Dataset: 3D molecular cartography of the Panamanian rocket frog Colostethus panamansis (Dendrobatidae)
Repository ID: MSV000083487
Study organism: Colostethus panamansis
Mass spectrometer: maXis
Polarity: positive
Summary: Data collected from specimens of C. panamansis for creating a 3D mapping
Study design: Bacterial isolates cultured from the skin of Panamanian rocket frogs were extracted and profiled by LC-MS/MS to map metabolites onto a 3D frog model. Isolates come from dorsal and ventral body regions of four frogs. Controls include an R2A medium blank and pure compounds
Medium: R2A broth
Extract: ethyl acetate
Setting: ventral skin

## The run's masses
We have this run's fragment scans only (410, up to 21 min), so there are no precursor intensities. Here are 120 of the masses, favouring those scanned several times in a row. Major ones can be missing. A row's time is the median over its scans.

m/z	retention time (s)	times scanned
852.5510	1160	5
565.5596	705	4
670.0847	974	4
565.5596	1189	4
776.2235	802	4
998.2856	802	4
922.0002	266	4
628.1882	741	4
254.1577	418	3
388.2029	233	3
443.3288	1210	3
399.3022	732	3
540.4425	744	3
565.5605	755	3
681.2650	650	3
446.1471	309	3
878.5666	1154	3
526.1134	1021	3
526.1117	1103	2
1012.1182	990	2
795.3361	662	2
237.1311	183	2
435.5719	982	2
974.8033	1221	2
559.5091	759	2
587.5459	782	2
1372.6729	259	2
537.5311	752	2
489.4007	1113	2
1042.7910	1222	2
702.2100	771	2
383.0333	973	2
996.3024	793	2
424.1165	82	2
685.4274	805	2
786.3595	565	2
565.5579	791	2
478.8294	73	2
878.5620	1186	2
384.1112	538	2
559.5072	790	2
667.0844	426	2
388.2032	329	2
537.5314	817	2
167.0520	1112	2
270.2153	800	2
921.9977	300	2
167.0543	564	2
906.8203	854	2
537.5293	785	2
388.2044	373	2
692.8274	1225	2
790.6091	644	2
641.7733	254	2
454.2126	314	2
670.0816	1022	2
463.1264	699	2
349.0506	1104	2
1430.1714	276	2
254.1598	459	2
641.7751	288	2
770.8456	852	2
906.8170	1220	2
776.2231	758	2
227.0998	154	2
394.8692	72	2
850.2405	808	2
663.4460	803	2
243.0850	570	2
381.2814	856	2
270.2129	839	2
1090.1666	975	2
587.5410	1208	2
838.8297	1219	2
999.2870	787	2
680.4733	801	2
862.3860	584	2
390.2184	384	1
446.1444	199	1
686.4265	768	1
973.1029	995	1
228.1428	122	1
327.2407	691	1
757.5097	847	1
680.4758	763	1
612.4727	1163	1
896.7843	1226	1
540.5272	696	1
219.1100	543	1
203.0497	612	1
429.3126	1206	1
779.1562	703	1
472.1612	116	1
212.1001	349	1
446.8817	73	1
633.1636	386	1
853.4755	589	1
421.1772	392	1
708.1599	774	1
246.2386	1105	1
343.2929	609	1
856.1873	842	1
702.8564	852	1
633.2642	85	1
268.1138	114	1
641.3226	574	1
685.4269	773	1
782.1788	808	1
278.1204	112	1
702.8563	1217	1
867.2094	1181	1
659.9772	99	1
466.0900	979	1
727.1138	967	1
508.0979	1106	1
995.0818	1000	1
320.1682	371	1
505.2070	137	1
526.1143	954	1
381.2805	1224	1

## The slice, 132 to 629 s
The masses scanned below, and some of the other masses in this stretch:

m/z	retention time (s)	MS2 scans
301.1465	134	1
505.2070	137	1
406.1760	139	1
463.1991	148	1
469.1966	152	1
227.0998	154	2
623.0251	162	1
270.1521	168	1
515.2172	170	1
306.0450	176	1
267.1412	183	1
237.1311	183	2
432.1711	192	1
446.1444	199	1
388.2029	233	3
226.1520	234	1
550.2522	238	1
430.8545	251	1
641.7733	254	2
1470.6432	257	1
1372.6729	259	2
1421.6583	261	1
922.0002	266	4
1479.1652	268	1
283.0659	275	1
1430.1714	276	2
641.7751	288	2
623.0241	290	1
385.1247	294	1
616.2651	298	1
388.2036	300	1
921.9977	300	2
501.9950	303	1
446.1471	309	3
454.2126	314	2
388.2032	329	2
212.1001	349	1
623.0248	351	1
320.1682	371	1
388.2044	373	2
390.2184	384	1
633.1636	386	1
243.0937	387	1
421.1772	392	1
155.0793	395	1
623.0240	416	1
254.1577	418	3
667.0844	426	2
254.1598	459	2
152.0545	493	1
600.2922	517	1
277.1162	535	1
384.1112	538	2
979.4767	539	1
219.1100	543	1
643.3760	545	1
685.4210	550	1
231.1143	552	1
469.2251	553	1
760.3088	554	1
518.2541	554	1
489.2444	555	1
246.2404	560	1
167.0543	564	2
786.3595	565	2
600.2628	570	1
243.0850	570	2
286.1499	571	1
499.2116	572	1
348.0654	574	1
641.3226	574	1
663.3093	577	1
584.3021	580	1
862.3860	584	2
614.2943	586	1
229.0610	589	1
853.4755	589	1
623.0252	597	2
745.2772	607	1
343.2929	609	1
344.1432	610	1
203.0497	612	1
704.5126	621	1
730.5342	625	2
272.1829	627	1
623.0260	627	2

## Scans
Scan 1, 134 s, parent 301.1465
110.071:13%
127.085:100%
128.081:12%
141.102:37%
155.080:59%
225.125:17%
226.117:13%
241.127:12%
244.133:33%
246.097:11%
Precursor loses C2H4O2 to 241.127, C2H5NO2 to 226.117.

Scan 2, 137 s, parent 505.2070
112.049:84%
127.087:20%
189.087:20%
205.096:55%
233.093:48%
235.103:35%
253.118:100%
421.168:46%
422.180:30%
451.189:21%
Fragments with one fitting formula: 112.049 C4H6N3O+.

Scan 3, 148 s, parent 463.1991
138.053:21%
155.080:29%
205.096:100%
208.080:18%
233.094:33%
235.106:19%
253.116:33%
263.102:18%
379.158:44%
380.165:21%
Candidate ion formulas, none certain: C25H27N4O5+ 0.09.

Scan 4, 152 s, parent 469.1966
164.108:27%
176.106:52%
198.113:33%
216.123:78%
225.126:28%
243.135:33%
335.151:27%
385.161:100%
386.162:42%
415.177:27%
Candidate ion formulas, none certain: C25H29N2O7+ 0.12.

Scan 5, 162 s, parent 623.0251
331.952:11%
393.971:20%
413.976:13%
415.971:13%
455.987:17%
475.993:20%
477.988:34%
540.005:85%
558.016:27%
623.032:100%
Likely inorganic or metal-containing ion. Confidence 0.80.

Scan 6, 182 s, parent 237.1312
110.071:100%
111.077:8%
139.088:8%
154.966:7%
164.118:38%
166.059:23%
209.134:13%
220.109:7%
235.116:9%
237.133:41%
Candidate ion formulas, none certain: C9H18N4NaO2+ 0.08. Fragments with one fitting formula: 139.088 C7H11N2O+.

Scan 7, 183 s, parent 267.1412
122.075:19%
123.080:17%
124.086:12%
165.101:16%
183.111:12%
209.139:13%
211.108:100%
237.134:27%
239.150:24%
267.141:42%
Tentative composition C15H23O2S+. The call may need more than this one scan. Some main peaks are unassigned, so the spectrum may be mixed.

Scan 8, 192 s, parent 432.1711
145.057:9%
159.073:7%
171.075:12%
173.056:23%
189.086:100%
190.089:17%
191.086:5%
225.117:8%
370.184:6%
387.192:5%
No confident match or formula.

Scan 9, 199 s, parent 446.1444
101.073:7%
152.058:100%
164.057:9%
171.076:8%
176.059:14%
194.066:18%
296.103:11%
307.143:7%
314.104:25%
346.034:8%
Precursor loses C5H8O4 to 314.104.

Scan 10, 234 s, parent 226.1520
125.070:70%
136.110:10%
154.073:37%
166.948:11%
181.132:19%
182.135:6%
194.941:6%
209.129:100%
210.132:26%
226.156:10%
Ion C11H20N3O2+, likely [M+H]+ of C11H19N3O2; structure open. Confidence 0.88.
Structure candidates for C11H19N3O2 [M+H]+, most likely first:
- 0.39 NCCCCC1NC(=O)C2CCCN2C1=O
- 0.61 something else
Peak formulas, by exact mass:
- 125.070 C6H9N2O+
- 181.132 C10H17N2O+
- 209.129 C11H17N2O2+
- 226.156 C11H20N3O2+ (precursor)

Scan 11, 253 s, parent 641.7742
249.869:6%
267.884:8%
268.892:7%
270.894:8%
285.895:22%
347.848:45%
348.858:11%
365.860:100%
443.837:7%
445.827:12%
Likely inorganic or metal-containing ion. Confidence 0.80.

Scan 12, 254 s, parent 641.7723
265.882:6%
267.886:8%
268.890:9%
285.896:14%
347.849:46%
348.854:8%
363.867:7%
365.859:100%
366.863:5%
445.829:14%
Likely inorganic or metal-containing ion. Confidence 0.80.

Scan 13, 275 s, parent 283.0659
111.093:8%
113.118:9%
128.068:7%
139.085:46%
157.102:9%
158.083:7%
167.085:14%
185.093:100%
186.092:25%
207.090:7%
Candidate ion formulas, none certain: C14H11N4OS+ 0.17.

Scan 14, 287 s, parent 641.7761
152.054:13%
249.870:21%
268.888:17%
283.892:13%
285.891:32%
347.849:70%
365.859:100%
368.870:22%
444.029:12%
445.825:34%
Likely inorganic or metal-containing ion. A better scan would help confirm this. Confidence 0.78.

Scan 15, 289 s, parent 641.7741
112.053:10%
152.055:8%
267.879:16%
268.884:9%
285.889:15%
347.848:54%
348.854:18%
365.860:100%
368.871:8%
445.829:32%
Likely inorganic or metal-containing ion. Confidence 0.80.

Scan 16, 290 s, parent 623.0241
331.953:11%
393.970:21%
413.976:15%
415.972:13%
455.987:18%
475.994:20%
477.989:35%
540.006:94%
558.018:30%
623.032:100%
Likely inorganic or metal-containing ion. Confidence 0.80.

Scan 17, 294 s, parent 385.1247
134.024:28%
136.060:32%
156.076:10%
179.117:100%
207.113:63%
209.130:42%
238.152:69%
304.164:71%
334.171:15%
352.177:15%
Tentatively S-adenosylhomocysteine, Nc1ncnc2c1ncn2C1OC(CSCCC(N)C(=O)O)C(O)C1O (C14H20N6O5S, [M+H]+). Confidence 0.70.
Structure candidates for C14H20N6O5S [M+H]+, most likely first:
- 0.70 S-adenosylhomocysteine, Nc1ncnc2c1ncn2C1OC(CSCCC(N)C(=O)O)C(O)C1O
- 0.30 something else
Peak formulas, by exact mass:
- 134.024 C7H4NO2+
- 136.060 C4H10NO4+
- 156.076 C6H10N3O2+
- 179.117 C10H15N2O+
- 207.113 C11H15N2O2+

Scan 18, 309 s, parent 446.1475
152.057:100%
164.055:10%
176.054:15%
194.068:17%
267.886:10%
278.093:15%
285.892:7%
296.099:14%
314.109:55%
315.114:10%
Candidate ion formulas, none certain: C21H25N3O6P+ 0.10.

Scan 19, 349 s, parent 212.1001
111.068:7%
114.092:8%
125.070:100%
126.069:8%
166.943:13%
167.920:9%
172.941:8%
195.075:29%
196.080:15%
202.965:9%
Candidate ion formulas, none certain: C7H15N3NaO3+ 0.25.

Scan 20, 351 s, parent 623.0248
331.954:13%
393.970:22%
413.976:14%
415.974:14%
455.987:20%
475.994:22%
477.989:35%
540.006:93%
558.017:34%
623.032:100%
Likely inorganic or metal-containing ion. Confidence 0.80.

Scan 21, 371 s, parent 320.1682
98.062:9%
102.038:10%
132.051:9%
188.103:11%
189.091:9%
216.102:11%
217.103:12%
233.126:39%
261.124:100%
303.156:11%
Tentative composition C15H22N5O3+. A better scan would help confirm this. Confidence 0.74.
Structure candidates for C15H21N5O3 [M+H]+, most likely first:
- 0.41 N=C(N)NCCCC1NC(=O)C(Cc2ccc(O)cc2)NC1=O
- 0.59 something else
Peak formulas, by exact mass:
- 188.103 C7H14N3O3+
- 189.091 C12H13O2+
- 216.102 C13H14NO2+
- 233.126 C13H17N2O2+
- 261.124 C14H17N2O3+

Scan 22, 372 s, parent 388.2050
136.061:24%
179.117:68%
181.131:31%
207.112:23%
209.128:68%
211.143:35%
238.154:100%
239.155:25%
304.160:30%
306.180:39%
Candidate ion formulas, none certain: C17H30N3O7+ 0.37.

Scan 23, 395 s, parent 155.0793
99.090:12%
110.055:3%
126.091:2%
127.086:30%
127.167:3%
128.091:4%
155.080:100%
[M+H]+ of C7H10N2O2; probably Cyclo-prolylglycine, O=C1NCC(=O)N2CCCC12 or a near isomer. Confidence 0.83.
Peak formulas, by exact mass:
- 99.090 C5H11N2+
- 127.086 C6H11N2O+
- 155.080 C7H11N2O2+ (precursor)

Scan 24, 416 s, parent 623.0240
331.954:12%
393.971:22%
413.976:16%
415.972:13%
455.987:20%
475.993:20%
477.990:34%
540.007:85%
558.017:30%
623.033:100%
Likely inorganic or metal-containing ion. Confidence 0.80.

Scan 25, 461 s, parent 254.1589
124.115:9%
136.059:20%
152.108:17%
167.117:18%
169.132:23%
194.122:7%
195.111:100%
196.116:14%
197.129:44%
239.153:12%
Tentative composition C11H20N5O2+. A better scan would help confirm this. Confidence 0.68.
Structure candidates for C11H19N5O2 [M+H]+, most likely first:
- 0.39 Verpacamide A, NC(N)=NCCCC1NC(=O)C2CCCN2C1=O
- 0.61 something else
Peak formulas, by exact mass:
- 152.108 C9H14NO+
- 169.132 C9H17N2O+
- 197.129 C10H17N2O2+

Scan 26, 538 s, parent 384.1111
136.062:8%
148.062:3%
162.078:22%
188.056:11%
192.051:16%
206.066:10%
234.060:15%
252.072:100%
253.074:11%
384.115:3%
S-N6-succinyladenosine, O=C(O)CC(Nc1ncnc2c1ncn2C1OC(CO)C(O)C1O)C(=O)O; C14H17N5O8, [M+H]+. No standard was run. Confidence 0.96.
Structure candidates for C14H17N5O8 [M+H]+, most likely first:
- 0.96 S-N6-succinyladenosine, O=C(O)CC(Nc1ncnc2c1ncn2C1OC(CO)C(O)C1O)C(=O)O
- 0.04 something else

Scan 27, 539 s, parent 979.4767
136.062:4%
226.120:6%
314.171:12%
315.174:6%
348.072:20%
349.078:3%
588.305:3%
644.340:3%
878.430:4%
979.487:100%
Tentative composition C45H68N10NaO13+. This ion alone may not settle the call. Confidence 0.65.

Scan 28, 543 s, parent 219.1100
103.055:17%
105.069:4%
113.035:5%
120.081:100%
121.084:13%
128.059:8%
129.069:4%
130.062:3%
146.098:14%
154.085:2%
Ion C12H15N2O2+, likely [M+H]+ of C12H14N2O2; structure open. Confidence 0.97.
Structure candidates for C12H14N2O2 [M+H]+, most likely first:
- 0.27 Cyclo(L-Phe-Ala), CC1NC(=O)C(Cc2ccccc2)NC1=O
- 0.73 something else
Peak formulas, by exact mass:
- 103.055 C8H7+
- 113.035 C4H5N2O2+
- 120.081 C8H10N+
- 129.069 C10H9+
- 146.098 C10H12N+

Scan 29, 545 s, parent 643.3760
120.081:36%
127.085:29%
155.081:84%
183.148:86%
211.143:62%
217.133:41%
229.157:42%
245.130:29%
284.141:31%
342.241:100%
Tentative composition C33H51N6O7+. A better scan would help confirm this. Confidence 0.62.
Peak formulas, by exact mass:
- 120.081 C8H10N+
- 155.081 C7H11N2O2+
- 183.148 C10H19N2O+
- 211.143 C11H19N2O2+
- 217.133 C13H17N2O+

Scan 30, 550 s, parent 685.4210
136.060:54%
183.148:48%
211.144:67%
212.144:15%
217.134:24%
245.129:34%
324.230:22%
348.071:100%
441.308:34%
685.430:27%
Tentative composition C36H57N6O7+. A better scan would help confirm this. Confidence 0.57.
Peak formulas, by exact mass:
- 183.148 C10H19N2O+
- 211.144 C11H19N2O2+
- 212.144 C15H18N+
- 217.134 C13H17N2O+
- 245.129 C14H17N2O2+
- 348.071 C17H10N5O4+
- 685.430 C36H57N6O7+ (precursor)

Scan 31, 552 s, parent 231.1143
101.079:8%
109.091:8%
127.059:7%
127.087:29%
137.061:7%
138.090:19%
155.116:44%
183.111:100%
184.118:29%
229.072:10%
Tentatively 3-(2-methylsulfanylethyl)-6-propan-2-ylpiperazine-2,5-dione, CSCCC1NC(=O)C(C(C)C)NC1=O or a related isomer (C10H18N2O2S, [M+H]+). A better scan would help confirm this. Confidence 0.61.
Peak formulas, by exact mass:
- 127.059 C7H11S+
- 127.087 C6H11N2O+
- 137.061 C8H9O2+
- 138.090 C8H12NO+
- 155.116 C8H15N2O+
- 183.111 C9H15N2O2+

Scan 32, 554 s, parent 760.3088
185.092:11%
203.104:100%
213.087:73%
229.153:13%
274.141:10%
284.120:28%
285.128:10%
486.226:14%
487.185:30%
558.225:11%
Ion C34H46N7O13+, likely [M+H]+ of C34H45N7O13; structure open. Confidence 0.82.
Structure candidates for C34H45N7O13 [M+H]+, most likely first:
- 0.17 CC(NC(=O)C(CC(=O)O)NC(=O)C1CCCN1C(=O)C(Cc1ccc(O)cc1)NC(=O)C1CCC(=O)N1)C(=O)N1CCCC1C(=O)NC(CO)C(=O)O (in silico)
- 0.83 something else
Peak formulas, by exact mass:
- 185.092 C8H13N2O3+
- 229.153 C11H21N2O3+

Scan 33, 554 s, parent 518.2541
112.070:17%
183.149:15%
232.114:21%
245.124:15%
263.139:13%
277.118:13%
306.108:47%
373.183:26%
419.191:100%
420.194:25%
Ion C23H37N5NaO7+, likely [M+Na]+ of C23H37N5O7; structure open. A better scan would help confirm this. Confidence 0.74.
Peak formulas, by exact mass:
- 183.149 C10H19N2O+

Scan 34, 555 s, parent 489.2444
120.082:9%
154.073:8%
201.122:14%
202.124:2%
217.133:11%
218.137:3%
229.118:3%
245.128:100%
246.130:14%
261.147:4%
The ion is C28H33N4O4+. Confidence 0.98. Likely class: Carboxylic acids and derivatives.
Peak formulas, by exact mass:
- 120.082 C8H10N+
- 201.122 C9H17N2O3+
- 217.133 C13H17N2O+
- 245.128 C14H17N2O2+
- 261.147 C16H21O3+

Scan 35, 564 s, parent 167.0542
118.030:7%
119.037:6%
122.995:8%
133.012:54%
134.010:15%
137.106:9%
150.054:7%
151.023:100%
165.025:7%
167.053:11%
Tentative composition C5H11O6+. A better scan would help confirm this. Confidence 0.81.
Peak formulas, by exact mass:
- 133.012 C4H5O5+
- 151.023 C4H7O6+
- 167.053 C5H11O6+ (precursor)

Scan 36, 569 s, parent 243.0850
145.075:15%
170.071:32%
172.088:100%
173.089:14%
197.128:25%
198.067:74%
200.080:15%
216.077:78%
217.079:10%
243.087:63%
lumichrome, Cc1cc2nc3[nH]c(=O)[nH]c(=O)c3nc2cc1C; C12H10N4O2, [M+H]+. No standard was run. Confidence 0.92.
Structure candidates for C12H10N4O2 [M+H]+, most likely first:
- 0.92 lumichrome, Cc1cc2nc3[nH]c(=O)[nH]c(=O)c3nc2cc1C
- 0.08 something else
Peak formulas, by exact mass:
- 145.075 C9H9N2+
- 170.071 C10H8N3+
- 172.088 C10H10N3+
- 198.067 C11H8N3O+
- 200.080 C11H10N3O+
- 216.077 C11H10N3O2+
- 243.087 C12H11N4O2+ (precursor)

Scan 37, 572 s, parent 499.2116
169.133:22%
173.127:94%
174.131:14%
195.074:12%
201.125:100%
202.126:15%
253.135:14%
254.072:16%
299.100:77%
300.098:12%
Unassigned.

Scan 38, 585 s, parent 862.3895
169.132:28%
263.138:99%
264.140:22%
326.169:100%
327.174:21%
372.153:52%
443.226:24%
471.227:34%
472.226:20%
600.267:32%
Ion C43H56N7O12+, likely [M+H]+ of C43H55N7O12; structure open. Confidence 0.77.

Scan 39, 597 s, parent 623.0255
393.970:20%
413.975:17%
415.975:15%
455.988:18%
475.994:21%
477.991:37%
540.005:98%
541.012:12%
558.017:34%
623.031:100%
Likely inorganic or metal-containing ion. Confidence 0.80.

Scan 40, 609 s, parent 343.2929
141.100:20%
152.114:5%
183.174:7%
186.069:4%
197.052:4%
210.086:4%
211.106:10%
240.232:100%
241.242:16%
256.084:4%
Tentative composition C19H39N2O3+. Confidence 0.68.
Peak formulas, by exact mass:
- 183.174 C12H23O+
- 240.232 C15H30NO+

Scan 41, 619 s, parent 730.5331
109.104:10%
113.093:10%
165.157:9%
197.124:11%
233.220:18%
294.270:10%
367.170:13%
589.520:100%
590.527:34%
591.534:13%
Tentative composition C40H77NO8P+.
Peak formulas, by exact mass:
- 589.520 C38H69O4+
- 590.527 C34H73NO4P+
- 591.534 C38H71O4+

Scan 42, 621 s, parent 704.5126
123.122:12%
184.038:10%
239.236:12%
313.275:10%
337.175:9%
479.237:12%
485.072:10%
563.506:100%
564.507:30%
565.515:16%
No annotation.

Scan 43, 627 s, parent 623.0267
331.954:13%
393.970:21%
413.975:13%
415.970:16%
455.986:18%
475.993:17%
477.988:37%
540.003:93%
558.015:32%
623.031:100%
Likely inorganic or metal-containing ion. Confidence 0.80.

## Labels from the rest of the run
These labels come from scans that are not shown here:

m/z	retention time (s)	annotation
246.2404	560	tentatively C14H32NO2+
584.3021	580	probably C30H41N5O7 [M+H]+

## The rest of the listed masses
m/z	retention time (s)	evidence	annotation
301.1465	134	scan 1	unassigned
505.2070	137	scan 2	unassigned
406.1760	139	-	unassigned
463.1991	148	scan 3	unassigned
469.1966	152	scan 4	unassigned
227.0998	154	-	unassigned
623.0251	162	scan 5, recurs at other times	probably an inorganic or metal-containing ion (perhaps background, or a peak's tail)
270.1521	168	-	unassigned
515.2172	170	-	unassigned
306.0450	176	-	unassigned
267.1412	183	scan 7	tentatively C15H23O2S+ (the spectrum may be mixed)
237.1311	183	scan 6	unassigned
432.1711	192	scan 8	unassigned
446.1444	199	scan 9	unassigned
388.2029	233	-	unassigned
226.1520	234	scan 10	probably C11H19N3O2 [M+H]+
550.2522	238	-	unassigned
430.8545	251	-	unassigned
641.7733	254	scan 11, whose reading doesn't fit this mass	unassigned
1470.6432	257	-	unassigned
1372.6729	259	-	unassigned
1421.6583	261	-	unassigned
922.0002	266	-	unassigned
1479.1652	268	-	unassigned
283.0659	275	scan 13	unassigned
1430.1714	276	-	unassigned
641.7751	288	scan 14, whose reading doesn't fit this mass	unassigned
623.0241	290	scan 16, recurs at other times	probably an inorganic or metal-containing ion (perhaps background, or a peak's tail)
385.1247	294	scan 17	tentatively S-adenosylhomocysteine, C14H20N6O5S [M+H]+
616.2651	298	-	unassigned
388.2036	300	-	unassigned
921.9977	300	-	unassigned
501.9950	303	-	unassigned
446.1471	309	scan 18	unassigned
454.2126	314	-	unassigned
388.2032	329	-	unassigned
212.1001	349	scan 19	unassigned
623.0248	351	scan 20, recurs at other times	probably an inorganic or metal-containing ion (perhaps background, or a peak's tail)
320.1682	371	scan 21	tentatively C15H22N5O3+
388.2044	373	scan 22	unassigned
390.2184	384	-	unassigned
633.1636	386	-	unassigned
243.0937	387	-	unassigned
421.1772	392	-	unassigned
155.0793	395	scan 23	likely Cyclo-prolylglycine or an isomer, C7H10N2O2 [M+H]+
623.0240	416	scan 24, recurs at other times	probably an inorganic or metal-containing ion (perhaps background, or a peak's tail)
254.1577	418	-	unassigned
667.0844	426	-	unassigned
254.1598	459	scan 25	tentatively C11H20N5O2+
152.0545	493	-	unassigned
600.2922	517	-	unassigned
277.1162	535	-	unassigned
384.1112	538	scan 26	S-N6-succinyladenosine, C14H17N5O8 [M+H]+
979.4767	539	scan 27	tentatively C45H68N10NaO13+
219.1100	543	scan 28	probably C12H14N2O2 [M+H]+
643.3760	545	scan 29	tentatively C33H51N6O7+
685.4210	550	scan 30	tentatively C36H57N6O7+
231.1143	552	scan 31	tentatively 3-(2-methylsulfanylethyl)-6-propan-2-ylpiperazine-2,5-dione or an isomer, C10H18N2O2S [M+H]+
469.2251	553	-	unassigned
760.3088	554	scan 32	probably C34H45N7O13 [M+H]+
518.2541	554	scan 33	probably C23H37N5O7 [M+Na]+
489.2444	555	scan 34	C28H33N4O4+
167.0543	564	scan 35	tentatively C5H11O6+
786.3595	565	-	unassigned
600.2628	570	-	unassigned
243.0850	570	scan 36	lumichrome, C12H10N4O2 [M+H]+
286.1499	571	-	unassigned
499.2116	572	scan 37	unassigned
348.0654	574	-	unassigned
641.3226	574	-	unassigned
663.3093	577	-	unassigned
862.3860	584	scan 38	probably C43H55N7O12 [M+H]+
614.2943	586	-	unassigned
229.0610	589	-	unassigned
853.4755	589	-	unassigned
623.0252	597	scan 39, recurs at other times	probably an inorganic or metal-containing ion (perhaps background, or a peak's tail)
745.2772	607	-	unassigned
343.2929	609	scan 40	tentatively C19H39N2O3+
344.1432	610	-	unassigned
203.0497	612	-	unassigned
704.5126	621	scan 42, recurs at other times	unassigned (perhaps background, or a peak's tail)
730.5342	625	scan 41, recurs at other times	tentatively C40H77NO8P+ (perhaps background, or a peak's tail)
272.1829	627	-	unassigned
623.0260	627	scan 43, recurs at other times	probably an inorganic or metal-containing ion (perhaps background, or a peak's tail)